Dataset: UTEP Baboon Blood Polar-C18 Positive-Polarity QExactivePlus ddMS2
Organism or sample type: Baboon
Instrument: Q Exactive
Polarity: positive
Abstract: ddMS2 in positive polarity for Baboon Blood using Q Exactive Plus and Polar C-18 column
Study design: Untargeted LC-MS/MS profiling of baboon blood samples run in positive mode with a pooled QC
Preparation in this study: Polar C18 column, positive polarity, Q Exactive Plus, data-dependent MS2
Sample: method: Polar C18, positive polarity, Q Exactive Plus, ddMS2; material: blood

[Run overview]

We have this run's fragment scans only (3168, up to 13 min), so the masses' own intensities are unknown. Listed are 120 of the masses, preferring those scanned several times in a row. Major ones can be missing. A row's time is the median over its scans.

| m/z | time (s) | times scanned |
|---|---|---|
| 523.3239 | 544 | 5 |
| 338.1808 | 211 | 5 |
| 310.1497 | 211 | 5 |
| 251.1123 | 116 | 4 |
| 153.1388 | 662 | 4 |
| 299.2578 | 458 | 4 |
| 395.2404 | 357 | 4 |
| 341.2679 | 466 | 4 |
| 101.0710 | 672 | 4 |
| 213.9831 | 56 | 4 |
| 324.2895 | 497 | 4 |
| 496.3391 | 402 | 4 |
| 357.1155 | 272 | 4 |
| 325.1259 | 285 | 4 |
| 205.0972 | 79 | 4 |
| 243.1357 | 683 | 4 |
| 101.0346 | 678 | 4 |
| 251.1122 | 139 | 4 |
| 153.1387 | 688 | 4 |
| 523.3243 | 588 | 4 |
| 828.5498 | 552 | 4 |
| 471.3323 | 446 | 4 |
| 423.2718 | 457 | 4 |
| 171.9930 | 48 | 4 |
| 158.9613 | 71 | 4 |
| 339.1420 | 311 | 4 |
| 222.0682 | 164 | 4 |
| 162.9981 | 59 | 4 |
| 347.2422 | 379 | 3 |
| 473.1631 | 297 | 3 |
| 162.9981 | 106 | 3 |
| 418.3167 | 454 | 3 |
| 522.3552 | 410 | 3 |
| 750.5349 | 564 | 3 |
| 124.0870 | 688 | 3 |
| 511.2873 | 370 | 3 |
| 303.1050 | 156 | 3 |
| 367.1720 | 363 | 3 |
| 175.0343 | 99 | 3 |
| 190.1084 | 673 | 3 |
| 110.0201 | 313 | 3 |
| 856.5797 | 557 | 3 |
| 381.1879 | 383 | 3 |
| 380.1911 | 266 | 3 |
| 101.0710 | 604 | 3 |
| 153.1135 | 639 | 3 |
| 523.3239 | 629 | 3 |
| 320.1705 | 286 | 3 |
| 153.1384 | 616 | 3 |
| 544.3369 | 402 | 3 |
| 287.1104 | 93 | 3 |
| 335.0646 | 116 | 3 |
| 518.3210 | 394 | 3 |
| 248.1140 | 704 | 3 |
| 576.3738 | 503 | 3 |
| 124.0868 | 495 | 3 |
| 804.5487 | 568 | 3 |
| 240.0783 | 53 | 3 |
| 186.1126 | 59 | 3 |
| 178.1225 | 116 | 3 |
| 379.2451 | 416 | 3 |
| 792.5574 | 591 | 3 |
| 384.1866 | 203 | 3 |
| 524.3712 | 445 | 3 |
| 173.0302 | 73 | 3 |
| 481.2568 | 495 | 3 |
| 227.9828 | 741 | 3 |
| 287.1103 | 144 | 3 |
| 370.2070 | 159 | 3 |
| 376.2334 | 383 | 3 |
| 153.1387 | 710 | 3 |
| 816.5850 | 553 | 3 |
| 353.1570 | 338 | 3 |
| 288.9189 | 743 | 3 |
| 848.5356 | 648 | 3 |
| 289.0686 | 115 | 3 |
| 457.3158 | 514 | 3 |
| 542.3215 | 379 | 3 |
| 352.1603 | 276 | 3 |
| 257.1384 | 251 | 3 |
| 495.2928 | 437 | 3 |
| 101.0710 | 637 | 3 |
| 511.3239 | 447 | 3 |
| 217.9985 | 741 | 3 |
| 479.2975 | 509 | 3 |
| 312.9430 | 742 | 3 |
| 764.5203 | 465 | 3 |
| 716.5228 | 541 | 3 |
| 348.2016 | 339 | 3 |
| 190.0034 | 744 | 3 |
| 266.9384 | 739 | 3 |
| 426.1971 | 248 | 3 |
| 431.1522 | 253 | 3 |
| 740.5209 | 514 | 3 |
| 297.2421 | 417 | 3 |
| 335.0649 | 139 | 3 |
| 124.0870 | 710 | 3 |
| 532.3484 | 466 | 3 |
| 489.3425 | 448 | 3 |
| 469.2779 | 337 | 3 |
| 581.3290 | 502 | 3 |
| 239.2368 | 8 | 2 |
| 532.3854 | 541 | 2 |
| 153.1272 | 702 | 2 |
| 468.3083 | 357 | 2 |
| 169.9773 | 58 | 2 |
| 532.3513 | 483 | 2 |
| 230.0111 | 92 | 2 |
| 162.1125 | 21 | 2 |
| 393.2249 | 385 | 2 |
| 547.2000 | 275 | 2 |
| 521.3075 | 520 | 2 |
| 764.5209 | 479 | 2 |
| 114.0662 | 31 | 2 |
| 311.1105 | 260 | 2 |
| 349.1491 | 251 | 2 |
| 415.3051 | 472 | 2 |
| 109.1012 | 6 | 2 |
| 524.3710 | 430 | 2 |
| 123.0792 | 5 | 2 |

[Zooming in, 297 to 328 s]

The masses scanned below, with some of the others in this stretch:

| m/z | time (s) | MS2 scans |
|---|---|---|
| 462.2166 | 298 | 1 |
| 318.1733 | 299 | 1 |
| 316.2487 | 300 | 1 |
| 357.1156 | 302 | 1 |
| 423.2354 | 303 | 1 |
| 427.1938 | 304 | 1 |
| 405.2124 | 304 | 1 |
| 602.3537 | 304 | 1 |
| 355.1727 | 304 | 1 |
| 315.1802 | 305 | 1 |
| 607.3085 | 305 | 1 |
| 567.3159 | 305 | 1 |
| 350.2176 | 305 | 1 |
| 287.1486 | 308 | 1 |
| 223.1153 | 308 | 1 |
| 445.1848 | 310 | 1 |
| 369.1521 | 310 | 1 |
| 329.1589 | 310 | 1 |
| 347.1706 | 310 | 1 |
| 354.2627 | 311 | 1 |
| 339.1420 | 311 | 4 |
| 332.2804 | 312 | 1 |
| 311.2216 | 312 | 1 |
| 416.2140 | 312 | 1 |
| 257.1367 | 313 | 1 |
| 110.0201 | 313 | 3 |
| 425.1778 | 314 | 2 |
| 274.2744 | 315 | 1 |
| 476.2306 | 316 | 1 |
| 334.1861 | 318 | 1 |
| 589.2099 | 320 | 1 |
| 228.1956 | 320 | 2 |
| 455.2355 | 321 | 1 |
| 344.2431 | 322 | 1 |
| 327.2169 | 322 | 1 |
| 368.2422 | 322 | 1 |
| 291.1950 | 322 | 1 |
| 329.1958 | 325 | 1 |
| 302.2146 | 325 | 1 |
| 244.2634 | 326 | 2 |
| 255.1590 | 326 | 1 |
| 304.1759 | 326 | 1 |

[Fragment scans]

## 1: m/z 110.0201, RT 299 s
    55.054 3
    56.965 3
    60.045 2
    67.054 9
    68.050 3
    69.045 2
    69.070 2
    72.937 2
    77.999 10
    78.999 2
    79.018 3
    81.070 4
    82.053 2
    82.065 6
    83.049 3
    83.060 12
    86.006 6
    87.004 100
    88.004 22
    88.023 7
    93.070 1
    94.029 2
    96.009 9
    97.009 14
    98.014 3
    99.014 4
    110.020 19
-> Reads as inorganic or metal-containing ion. Estimated probability 0.91.

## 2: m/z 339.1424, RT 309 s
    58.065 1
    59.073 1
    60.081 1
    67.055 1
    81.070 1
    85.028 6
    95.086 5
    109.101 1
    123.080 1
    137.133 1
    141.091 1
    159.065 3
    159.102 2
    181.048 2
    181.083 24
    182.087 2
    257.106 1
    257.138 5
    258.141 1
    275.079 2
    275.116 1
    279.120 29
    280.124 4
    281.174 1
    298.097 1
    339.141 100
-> Best ion formula, uncertain: C15H24NaO7+. Estimated probability 0.62.
Peak formulas, by exact mass: 85.028 = C4H5O2+; 95.086 = C7H11+; 159.065 = C7H11O4+ (loss of C8H13NaO3); 159.102 = C8H15O3+ (loss of C7H9NaO4); 181.048 = C9H9O4+; 181.083 = C8H14NaO3+ (loss of C7H10O4); 257.138 = C13H21O5+ (loss of C2H3NaO2); 279.120 = C13H20NaO5+ (loss of C2H4O2); 339.141 = precursor

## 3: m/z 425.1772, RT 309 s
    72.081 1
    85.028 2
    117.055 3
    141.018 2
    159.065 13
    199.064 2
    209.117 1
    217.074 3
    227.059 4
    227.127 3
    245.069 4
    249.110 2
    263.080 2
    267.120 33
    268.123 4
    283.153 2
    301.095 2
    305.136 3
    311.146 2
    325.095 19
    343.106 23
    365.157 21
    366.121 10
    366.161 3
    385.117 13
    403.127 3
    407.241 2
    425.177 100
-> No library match. No confident formula. Neutral losses: C2H4O2 to 365.157. Small ions: 159.065 C7H11O4+, 141.018 C6H5O4+, 117.055 C5H9O3+, 85.028 C4H5O2+.

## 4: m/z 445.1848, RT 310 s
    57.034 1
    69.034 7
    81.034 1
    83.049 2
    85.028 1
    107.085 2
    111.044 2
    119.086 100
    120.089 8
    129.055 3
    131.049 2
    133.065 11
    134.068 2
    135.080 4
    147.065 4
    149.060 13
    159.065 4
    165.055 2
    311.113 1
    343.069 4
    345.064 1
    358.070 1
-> Likely formula C24H28O8 ([M+H]+, ion C24H29O8+). Estimated probability 0.76.
Peak formulas, by exact mass: 69.034 = C4H5O+; 119.086 = C9H11+; 133.065 = C9H9O+; 147.065 = C6H11O4+; 149.060 = C9H9O2+; 159.065 = C7H11O4+

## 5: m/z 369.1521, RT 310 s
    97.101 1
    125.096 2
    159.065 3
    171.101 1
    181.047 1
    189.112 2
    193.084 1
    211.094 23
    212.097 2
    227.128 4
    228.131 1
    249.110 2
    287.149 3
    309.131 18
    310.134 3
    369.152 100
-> Likely formula C16H26O8 ([M+Na]+, ion C16H26NaO8+). Estimated probability 0.99.
Peak formulas, by exact mass: 125.096 = C8H13O+; 159.065 = C7H11O4+; 181.047 = C7H10NaO4+ (loss of C9H16O4); 189.112 = C9H17O4+ (loss of C7H9NaO4); 211.094 = C9H16NaO4+ (loss of C7H10O4); 227.128 = C12H19O4+ (loss of C4H7NaO4); 249.110 = C12H18NaO4+ (loss of C4H8O4); 287.149 = C14H23O6+ (loss of C2H3NaO2); 309.131 = C14H22NaO6+ (loss of C2H4O2); 369.152 = precursor

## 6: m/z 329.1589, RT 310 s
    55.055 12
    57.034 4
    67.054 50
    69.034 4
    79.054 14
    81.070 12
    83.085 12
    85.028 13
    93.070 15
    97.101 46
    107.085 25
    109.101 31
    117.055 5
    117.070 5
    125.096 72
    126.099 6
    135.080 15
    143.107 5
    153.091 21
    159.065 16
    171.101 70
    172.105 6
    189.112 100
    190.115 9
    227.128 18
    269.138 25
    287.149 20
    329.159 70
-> Composition C16H25O7+; not identified further. Another ion of the same compound would help confirm this. Estimated probability 0.95.
Peak formulas, by exact mass: 55.055 = C4H7+; 57.034 = C3H5O+; 67.054 = C5H7+; 79.054 = C6H7+; 81.070 = C6H9+; 83.085 = C6H11+; 85.028 = C4H5O2+; 93.070 = C7H9+; 97.101 = C7H13+; 107.085 = C8H11+; 109.101 = C8H13+; 117.055 = C5H9O3+; 117.070 = C9H9+; 125.096 = C8H13O+; 135.080 = C9H11O+ (loss of C7H14O6); 143.107 = C8H15O2+ (loss of C8H10O5); 153.091 = C9H13O2+ (loss of C7H12O5); 159.065 = C7H11O4+ (loss of C9H14O3); 171.101 = C9H15O3+ (loss of C7H10O4); 189.112 = C9H17O4+ (loss of C7H8O3); 227.128 = C12H19O4+ (loss of C4H6O3); 269.138 = C14H21O5+ (loss of C2H4O2); 287.149 = C14H23O6+ (loss of C2H2O); 329.159 = precursor

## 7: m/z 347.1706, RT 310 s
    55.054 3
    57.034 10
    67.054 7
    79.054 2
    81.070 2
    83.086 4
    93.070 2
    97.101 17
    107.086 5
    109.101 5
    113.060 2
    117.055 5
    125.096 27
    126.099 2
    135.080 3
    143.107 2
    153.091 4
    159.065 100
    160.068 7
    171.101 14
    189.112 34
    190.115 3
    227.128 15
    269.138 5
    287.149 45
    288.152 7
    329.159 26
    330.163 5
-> Elutes with scan 5, and together they fit one molecule, C16H26O8, as [M+Na]+ there and [M+H]+ here. The ion is then C16H27O8+.
Peak formulas, by exact mass: 57.034 = C3H5O+; 67.054 = C5H7+; 83.086 = C6H11+; 97.101 = C7H13+; 107.086 = C8H11+; 109.101 = C8H13+; 117.055 = C5H9O3+; 125.096 = C8H13O+; 153.091 = C9H13O2+ (loss of C7H14O6); 159.065 = C7H11O4+ (loss of C9H16O4); 171.101 = C9H15O3+ (loss of C7H12O5); 189.112 = C9H17O4+ (loss of C7H10O4); 227.128 = C12H19O4+ (loss of C4H8O4); 269.138 = C14H21O5+ (loss of C2H6O3); 287.149 = C14H23O6+ (loss of C2H4O2); 329.159 = C16H25O7+ (loss of H2O)

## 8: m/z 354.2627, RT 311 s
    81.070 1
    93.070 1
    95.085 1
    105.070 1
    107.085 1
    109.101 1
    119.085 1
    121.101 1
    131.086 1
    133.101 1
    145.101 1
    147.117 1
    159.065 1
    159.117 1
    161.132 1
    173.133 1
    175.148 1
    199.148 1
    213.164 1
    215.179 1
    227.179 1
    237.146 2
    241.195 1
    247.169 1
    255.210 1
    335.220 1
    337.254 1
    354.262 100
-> Best ion formula, uncertain: C20H36NO4+. Estimated probability 0.71.
Peak formulas, by exact mass: 81.070 = C6H9+; 93.070 = C7H9+; 95.085 = C7H11+; 105.070 = C8H9+; 107.085 = C8H11+; 109.101 = C8H13+; 119.085 = C9H11+; 121.101 = C9H13+; 131.086 = C10H11+; 133.101 = C10H13+; 145.101 = C11H13+; 147.117 = C11H15+; 159.065 = C7H11O4+ (loss of C13H25N); 159.117 = C12H15+; 161.132 = C12H17+ (loss of C8H19NO4); 173.133 = C13H17+; 175.148 = C13H19+ (loss of C7H17NO4); 227.179 = C17H23+; 241.195 = C18H25+; 255.210 = C19H27+; 354.262 = precursor

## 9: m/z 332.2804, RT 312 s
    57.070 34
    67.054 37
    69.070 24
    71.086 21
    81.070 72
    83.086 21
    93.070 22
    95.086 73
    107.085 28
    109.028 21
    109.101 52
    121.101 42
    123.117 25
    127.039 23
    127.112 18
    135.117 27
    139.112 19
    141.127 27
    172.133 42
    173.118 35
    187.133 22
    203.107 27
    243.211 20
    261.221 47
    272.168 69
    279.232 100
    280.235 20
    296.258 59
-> Best ion formula, uncertain: C18H38NO4+. Estimated probability 0.53.
Peak formulas, by exact mass: 57.070 = C4H9+; 67.054 = C5H7+; 69.070 = C5H9+; 71.086 = C5H11+; 81.070 = C6H9+; 83.086 = C6H11+; 93.070 = C7H9+; 95.086 = C7H11+; 107.085 = C8H11+; 109.028 = C6H5O2+; 109.101 = C8H13+; 121.101 = C9H13+; 123.117 = C9H15+; 127.039 = C6H7O3+; 127.112 = C8H15O+; 135.117 = C10H15+; 139.112 = C9H15O+; 141.127 = C9H17O+ (loss of C9H21NO3); 172.133 = C9H18NO2+ (loss of C9H20O2); 173.118 = C9H17O3+ (loss of C9H21NO); 187.133 = C10H19O3+ (loss of C8H19NO); 243.211 = C18H27+; 261.221 = C18H29O+; 279.232 = C18H31O2+ (loss of 2 H2O + NH3); 296.258 = C18H34NO2+ (loss of 2 H2O)

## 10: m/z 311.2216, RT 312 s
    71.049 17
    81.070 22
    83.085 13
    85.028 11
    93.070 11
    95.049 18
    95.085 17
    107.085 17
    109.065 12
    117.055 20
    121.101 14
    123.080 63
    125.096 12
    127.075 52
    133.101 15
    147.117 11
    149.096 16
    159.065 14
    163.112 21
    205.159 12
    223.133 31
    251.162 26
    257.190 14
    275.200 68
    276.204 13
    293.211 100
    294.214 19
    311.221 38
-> Composition C18H31O4+; not identified further. Estimated probability 1.00.
Peak formulas, by exact mass: 71.049 = C4H7O+; 81.070 = C6H9+; 83.085 = C6H11+; 85.028 = C4H5O2+; 93.070 = C7H9+; 95.049 = C6H7O+; 95.085 = C7H11+; 107.085 = C8H11+; 109.065 = C7H9O+; 117.055 = C5H9O3+ (loss of C13H22O); 121.101 = C9H13+ (loss of C9H18O4); 123.080 = C8H11O+ (loss of C10H20O3); 125.096 = C8H13O+ (loss of C10H18O3); 127.075 = C7H11O2+ (loss of C11H20O2); 133.101 = C10H13+ (loss of C8H18O4); 147.117 = C11H15+ (loss of C7H16O4); 149.096 = C10H13O+ (loss of C8H18O3); 159.065 = C7H11O4+ (loss of C11H20); 163.112 = C11H15O+ (loss of C7H16O3); 205.159 = C14H21O+ (loss of C4H10O3); 223.133 = C13H19O3+ (loss of C5H12O); 257.190 = C18H25O+ (loss of 3 H2O); 275.200 = C18H27O2+ (loss of 2 H2O); 293.211 = C18H29O3+ (loss of H2O); 311.221 = precursor

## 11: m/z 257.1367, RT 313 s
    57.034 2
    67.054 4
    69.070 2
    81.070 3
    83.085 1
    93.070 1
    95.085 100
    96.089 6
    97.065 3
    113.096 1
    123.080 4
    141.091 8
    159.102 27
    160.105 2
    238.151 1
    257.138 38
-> Best ion formula, uncertain: C13H21O5+. Estimated probability 0.72.
Peak formulas, by exact mass: 67.054 = C5H7+ (loss of C8H14O5); 95.085 = C7H11+ (loss of C6H10O5); 123.080 = C8H11O+ (loss of C5H10O4); 141.091 = C8H13O2+ (loss of C5H8O3); 159.102 = C8H15O3+ (loss of C5H6O2); 257.138 = precursor

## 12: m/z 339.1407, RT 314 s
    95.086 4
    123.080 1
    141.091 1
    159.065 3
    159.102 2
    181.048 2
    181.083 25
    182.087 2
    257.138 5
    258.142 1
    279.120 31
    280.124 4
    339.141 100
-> Best ion formula, uncertain: C15H24NaO7+. Estimated probability 0.62.
Peak formulas, by exact mass: 95.086 = C7H11+; 159.065 = C7H11O4+ (loss of C8H13NaO3); 159.102 = C8H15O3+ (loss of C7H9NaO4); 181.083 = C8H14NaO3+ (loss of C7H10O4); 257.138 = C13H21O5+ (loss of C2H3NaO2); 279.120 = C13H20NaO5+ (loss of C2H4O2); 339.141 = precursor

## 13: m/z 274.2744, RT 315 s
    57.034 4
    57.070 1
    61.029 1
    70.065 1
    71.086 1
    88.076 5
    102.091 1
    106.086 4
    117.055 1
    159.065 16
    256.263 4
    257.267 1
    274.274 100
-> Composition C16H36NO2+; not identified further. Estimated probability 0.99.
Peak formulas, by exact mass: 57.034 = C3H5O+; 57.070 = C4H9+; 71.086 = C5H11+; 256.263 = C16H34NO+ (loss of H2O); 274.274 = precursor

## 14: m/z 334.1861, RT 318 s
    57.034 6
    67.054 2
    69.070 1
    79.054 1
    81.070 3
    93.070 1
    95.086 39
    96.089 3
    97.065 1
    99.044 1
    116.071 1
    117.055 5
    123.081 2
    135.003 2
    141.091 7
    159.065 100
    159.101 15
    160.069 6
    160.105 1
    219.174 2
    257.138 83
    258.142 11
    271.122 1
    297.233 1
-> Best ion formula, uncertain: C15H28NO7+.
Peak formulas, by exact mass: 57.034 = C3H5O+; 95.086 = C7H11+; 117.055 = C5H9O3+; 141.091 = C8H13O2+ (loss of C7H15NO5); 159.065 = C7H11O4+ (loss of C8H17NO3); 159.101 = C8H15O3+ (loss of C7H13NO4); 257.138 = C13H21O5+ (loss of C2H7NO2)

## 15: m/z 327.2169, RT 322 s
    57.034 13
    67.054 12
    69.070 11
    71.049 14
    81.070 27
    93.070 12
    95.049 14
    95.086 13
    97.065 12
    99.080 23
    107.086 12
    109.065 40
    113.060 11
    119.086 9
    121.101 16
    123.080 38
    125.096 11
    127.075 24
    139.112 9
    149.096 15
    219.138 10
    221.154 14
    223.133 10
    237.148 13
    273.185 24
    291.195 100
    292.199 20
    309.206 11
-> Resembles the [M+H-H2O]+ spectrum of FA 18:2;O3 (m/z 311.2217); the precursor differs by +O. Ion formula C18H31O5+. Treat the relationship as a lead only.
Peak formulas, by exact mass: 67.054 = C5H7+; 69.070 = C5H9+; 71.049 = C4H7O+; 81.070 = C6H9+; 93.070 = C7H9+; 95.049 = C6H7O+; 95.086 = C7H11+; 97.065 = C6H9O+; 99.080 = C6H11O+; 107.086 = C8H11+; 109.065 = C7H9O+; 113.060 = C6H9O2+; 119.086 = C9H11+; 121.101 = C9H13+; 123.080 = C8H11O+; 125.096 = C8H13O+; 127.075 = C7H11O2+; 139.112 = C9H15O+ (loss of C9H16O4); 149.096 = C10H13O+ (loss of C8H18O4); 273.185 = C18H25O2+ (loss of 3 H2O); 291.195 = C18H27O3+ (loss of 2 H2O); 309.206 = C18H29O4+ (loss of H2O)

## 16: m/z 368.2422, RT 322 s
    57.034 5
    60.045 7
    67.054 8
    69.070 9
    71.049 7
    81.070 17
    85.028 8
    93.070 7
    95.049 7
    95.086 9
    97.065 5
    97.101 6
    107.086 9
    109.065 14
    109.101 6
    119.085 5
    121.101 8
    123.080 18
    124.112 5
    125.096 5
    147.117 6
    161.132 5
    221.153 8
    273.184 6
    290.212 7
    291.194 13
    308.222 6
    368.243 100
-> Composition C20H34NO5+; not identified further. Estimated probability 0.97.
Peak formulas, by exact mass: 57.034 = C3H5O+; 60.045 = C2H6NO+; 67.054 = C5H7+; 69.070 = C5H9+; 71.049 = C4H7O+; 81.070 = C6H9+; 85.028 = C4H5O2+; 93.070 = C7H9+; 95.049 = C6H7O+; 95.086 = C7H11+; 97.065 = C6H9O+; 97.101 = C7H13+; 107.086 = C8H11+; 109.065 = C7H9O+; 109.101 = C8H13+; 119.085 = C9H11+; 121.101 = C9H13+; 123.080 = C8H11O+; 124.112 = C8H14N+; 125.096 = C8H13O+; 147.117 = C11H15+; 161.132 = C12H17+; 221.153 = C14H21O2+ (loss of C6H13NO3); 273.184 = C18H25O2+; 290.212 = C18H28NO2+ (loss of C2H6O3); 291.194 = C18H27O3+ (loss of C2H7NO2); 308.222 = C18H30NO3+ (loss of C2H4O2); 368.243 = precursor

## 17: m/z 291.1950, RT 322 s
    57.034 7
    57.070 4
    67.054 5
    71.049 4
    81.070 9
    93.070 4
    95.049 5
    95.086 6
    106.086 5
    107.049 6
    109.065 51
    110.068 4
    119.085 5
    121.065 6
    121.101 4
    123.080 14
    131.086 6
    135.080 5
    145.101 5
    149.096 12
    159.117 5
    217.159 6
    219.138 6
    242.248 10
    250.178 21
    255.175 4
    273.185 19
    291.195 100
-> Composition C18H27O3+; not identified further. Estimated probability 1.00.
Peak formulas, by exact mass: 57.034 = C3H5O+; 57.070 = C4H9+; 67.054 = C5H7+; 71.049 = C4H7O+; 81.070 = C6H9+; 93.070 = C7H9+ (loss of C11H18O3); 95.049 = C6H7O+ (loss of C12H20O2); 95.086 = C7H11+ (loss of C11H16O3); 107.049 = C7H7O+ (loss of C11H20O2); 109.065 = C7H9O+ (loss of C11H18O2); 119.085 = C9H11+ (loss of C9H16O3); 121.065 = C8H9O+ (loss of C10H18O2); 121.101 = C9H13+ (loss of C9H14O3); 123.080 = C8H11O+ (loss of C10H16O2); 131.086 = C10H11+ (loss of C8H16O3); 135.080 = C9H11O+ (loss of C9H16O2); 145.101 = C11H13+ (loss of C7H14O3); 149.096 = C10H13O+ (loss of C8H14O2); 159.117 = C12H15+ (loss of C6H12O3); 217.159 = C15H21O+ (loss of C3H6O2); 219.138 = C14H19O2+ (loss of C4H8O); 255.175 = C18H23O+ (loss of 2 H2O); 273.185 = C18H25O2+ (loss of H2O); 291.195 = precursor

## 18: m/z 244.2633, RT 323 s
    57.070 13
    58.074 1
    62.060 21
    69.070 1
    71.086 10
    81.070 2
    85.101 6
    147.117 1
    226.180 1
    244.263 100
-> Composition C15H34NO+; not identified further. Estimated probability 1.00.
Peak formulas, by exact mass: 57.070 = C4H9+ (loss of C11H25NO); 62.060 = C2H8NO+ (loss of C13H26); 71.086 = C5H11+ (loss of C10H23NO); 81.070 = C6H9+; 85.101 = C6H13+ (loss of C9H21NO); 244.263 = precursor

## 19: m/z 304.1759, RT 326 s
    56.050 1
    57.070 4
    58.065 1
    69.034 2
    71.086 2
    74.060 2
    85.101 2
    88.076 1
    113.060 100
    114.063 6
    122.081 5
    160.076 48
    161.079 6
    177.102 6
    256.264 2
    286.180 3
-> Best ion formula, uncertain: C14H26NO6+. This scan alone may not settle the call. Estimated probability 0.57.
Peak formulas, by exact mass: 113.060 = C6H9O2+ (loss of C8H17NO4); 160.076 = C10H10NO+

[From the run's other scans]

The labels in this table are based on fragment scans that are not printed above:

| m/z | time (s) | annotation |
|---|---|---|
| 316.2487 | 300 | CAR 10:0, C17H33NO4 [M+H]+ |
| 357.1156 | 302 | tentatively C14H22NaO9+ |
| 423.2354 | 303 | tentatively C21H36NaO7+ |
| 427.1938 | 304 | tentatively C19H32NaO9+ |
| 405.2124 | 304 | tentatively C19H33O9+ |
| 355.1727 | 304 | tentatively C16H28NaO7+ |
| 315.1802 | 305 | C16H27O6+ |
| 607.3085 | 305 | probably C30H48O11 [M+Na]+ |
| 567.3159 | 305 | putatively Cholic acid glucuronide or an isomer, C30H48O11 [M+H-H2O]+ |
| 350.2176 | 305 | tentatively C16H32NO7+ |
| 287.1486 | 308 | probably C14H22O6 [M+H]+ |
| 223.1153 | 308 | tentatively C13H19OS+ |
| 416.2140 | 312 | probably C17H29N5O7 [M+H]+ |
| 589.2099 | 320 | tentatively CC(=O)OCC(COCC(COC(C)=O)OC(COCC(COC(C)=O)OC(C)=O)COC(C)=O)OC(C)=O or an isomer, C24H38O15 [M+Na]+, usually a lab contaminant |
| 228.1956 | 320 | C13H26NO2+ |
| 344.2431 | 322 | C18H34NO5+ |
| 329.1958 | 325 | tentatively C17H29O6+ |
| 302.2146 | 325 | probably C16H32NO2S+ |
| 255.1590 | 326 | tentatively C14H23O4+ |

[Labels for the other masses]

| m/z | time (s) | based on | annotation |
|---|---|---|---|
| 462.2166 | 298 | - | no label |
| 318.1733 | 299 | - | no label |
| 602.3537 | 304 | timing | probably [M+NH4]+ of the molecule that gives 607.3085 (C30H48O11) |
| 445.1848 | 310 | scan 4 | probably C24H28O8 [M+H]+ |
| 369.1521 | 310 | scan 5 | probably C16H26O8 [M+Na]+ |
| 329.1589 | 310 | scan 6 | probably C16H25O7+ |
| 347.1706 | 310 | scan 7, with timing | probably [M+H]+ of the molecule that gives 369.1521 (C16H26O8) |
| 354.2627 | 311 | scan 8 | tentatively C20H36NO4+ |
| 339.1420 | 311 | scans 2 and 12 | tentatively C15H24NaO7+ |
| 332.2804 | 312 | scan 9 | tentatively C18H38NO4+ |
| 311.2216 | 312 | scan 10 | C18H31O4+ |
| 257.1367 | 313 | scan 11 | tentatively C13H21O5+ |
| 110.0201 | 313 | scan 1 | probably an inorganic or metal-containing ion |
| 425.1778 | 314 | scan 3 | no label |
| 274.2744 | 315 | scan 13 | C16H36NO2+ |
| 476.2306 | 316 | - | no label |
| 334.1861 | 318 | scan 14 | tentatively C15H28NO7+ |
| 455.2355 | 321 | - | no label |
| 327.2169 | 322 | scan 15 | C18H31O5+ |
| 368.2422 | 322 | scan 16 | C20H34NO5+ |
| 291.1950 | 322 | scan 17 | C18H27O3+ |
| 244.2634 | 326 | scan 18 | C15H34NO+ |
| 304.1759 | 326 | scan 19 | tentatively C14H26NO6+ |

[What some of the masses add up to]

- At 305 s, 2 masses probably come from one molecule, C30H48O11: 607.3085 [M+Na]+ and 602.3537 [M+NH4]+.
- At 310 s, 2 masses probably come from one molecule, C16H26O8: 369.1521 [M+Na]+ and 347.1706 [M+H]+.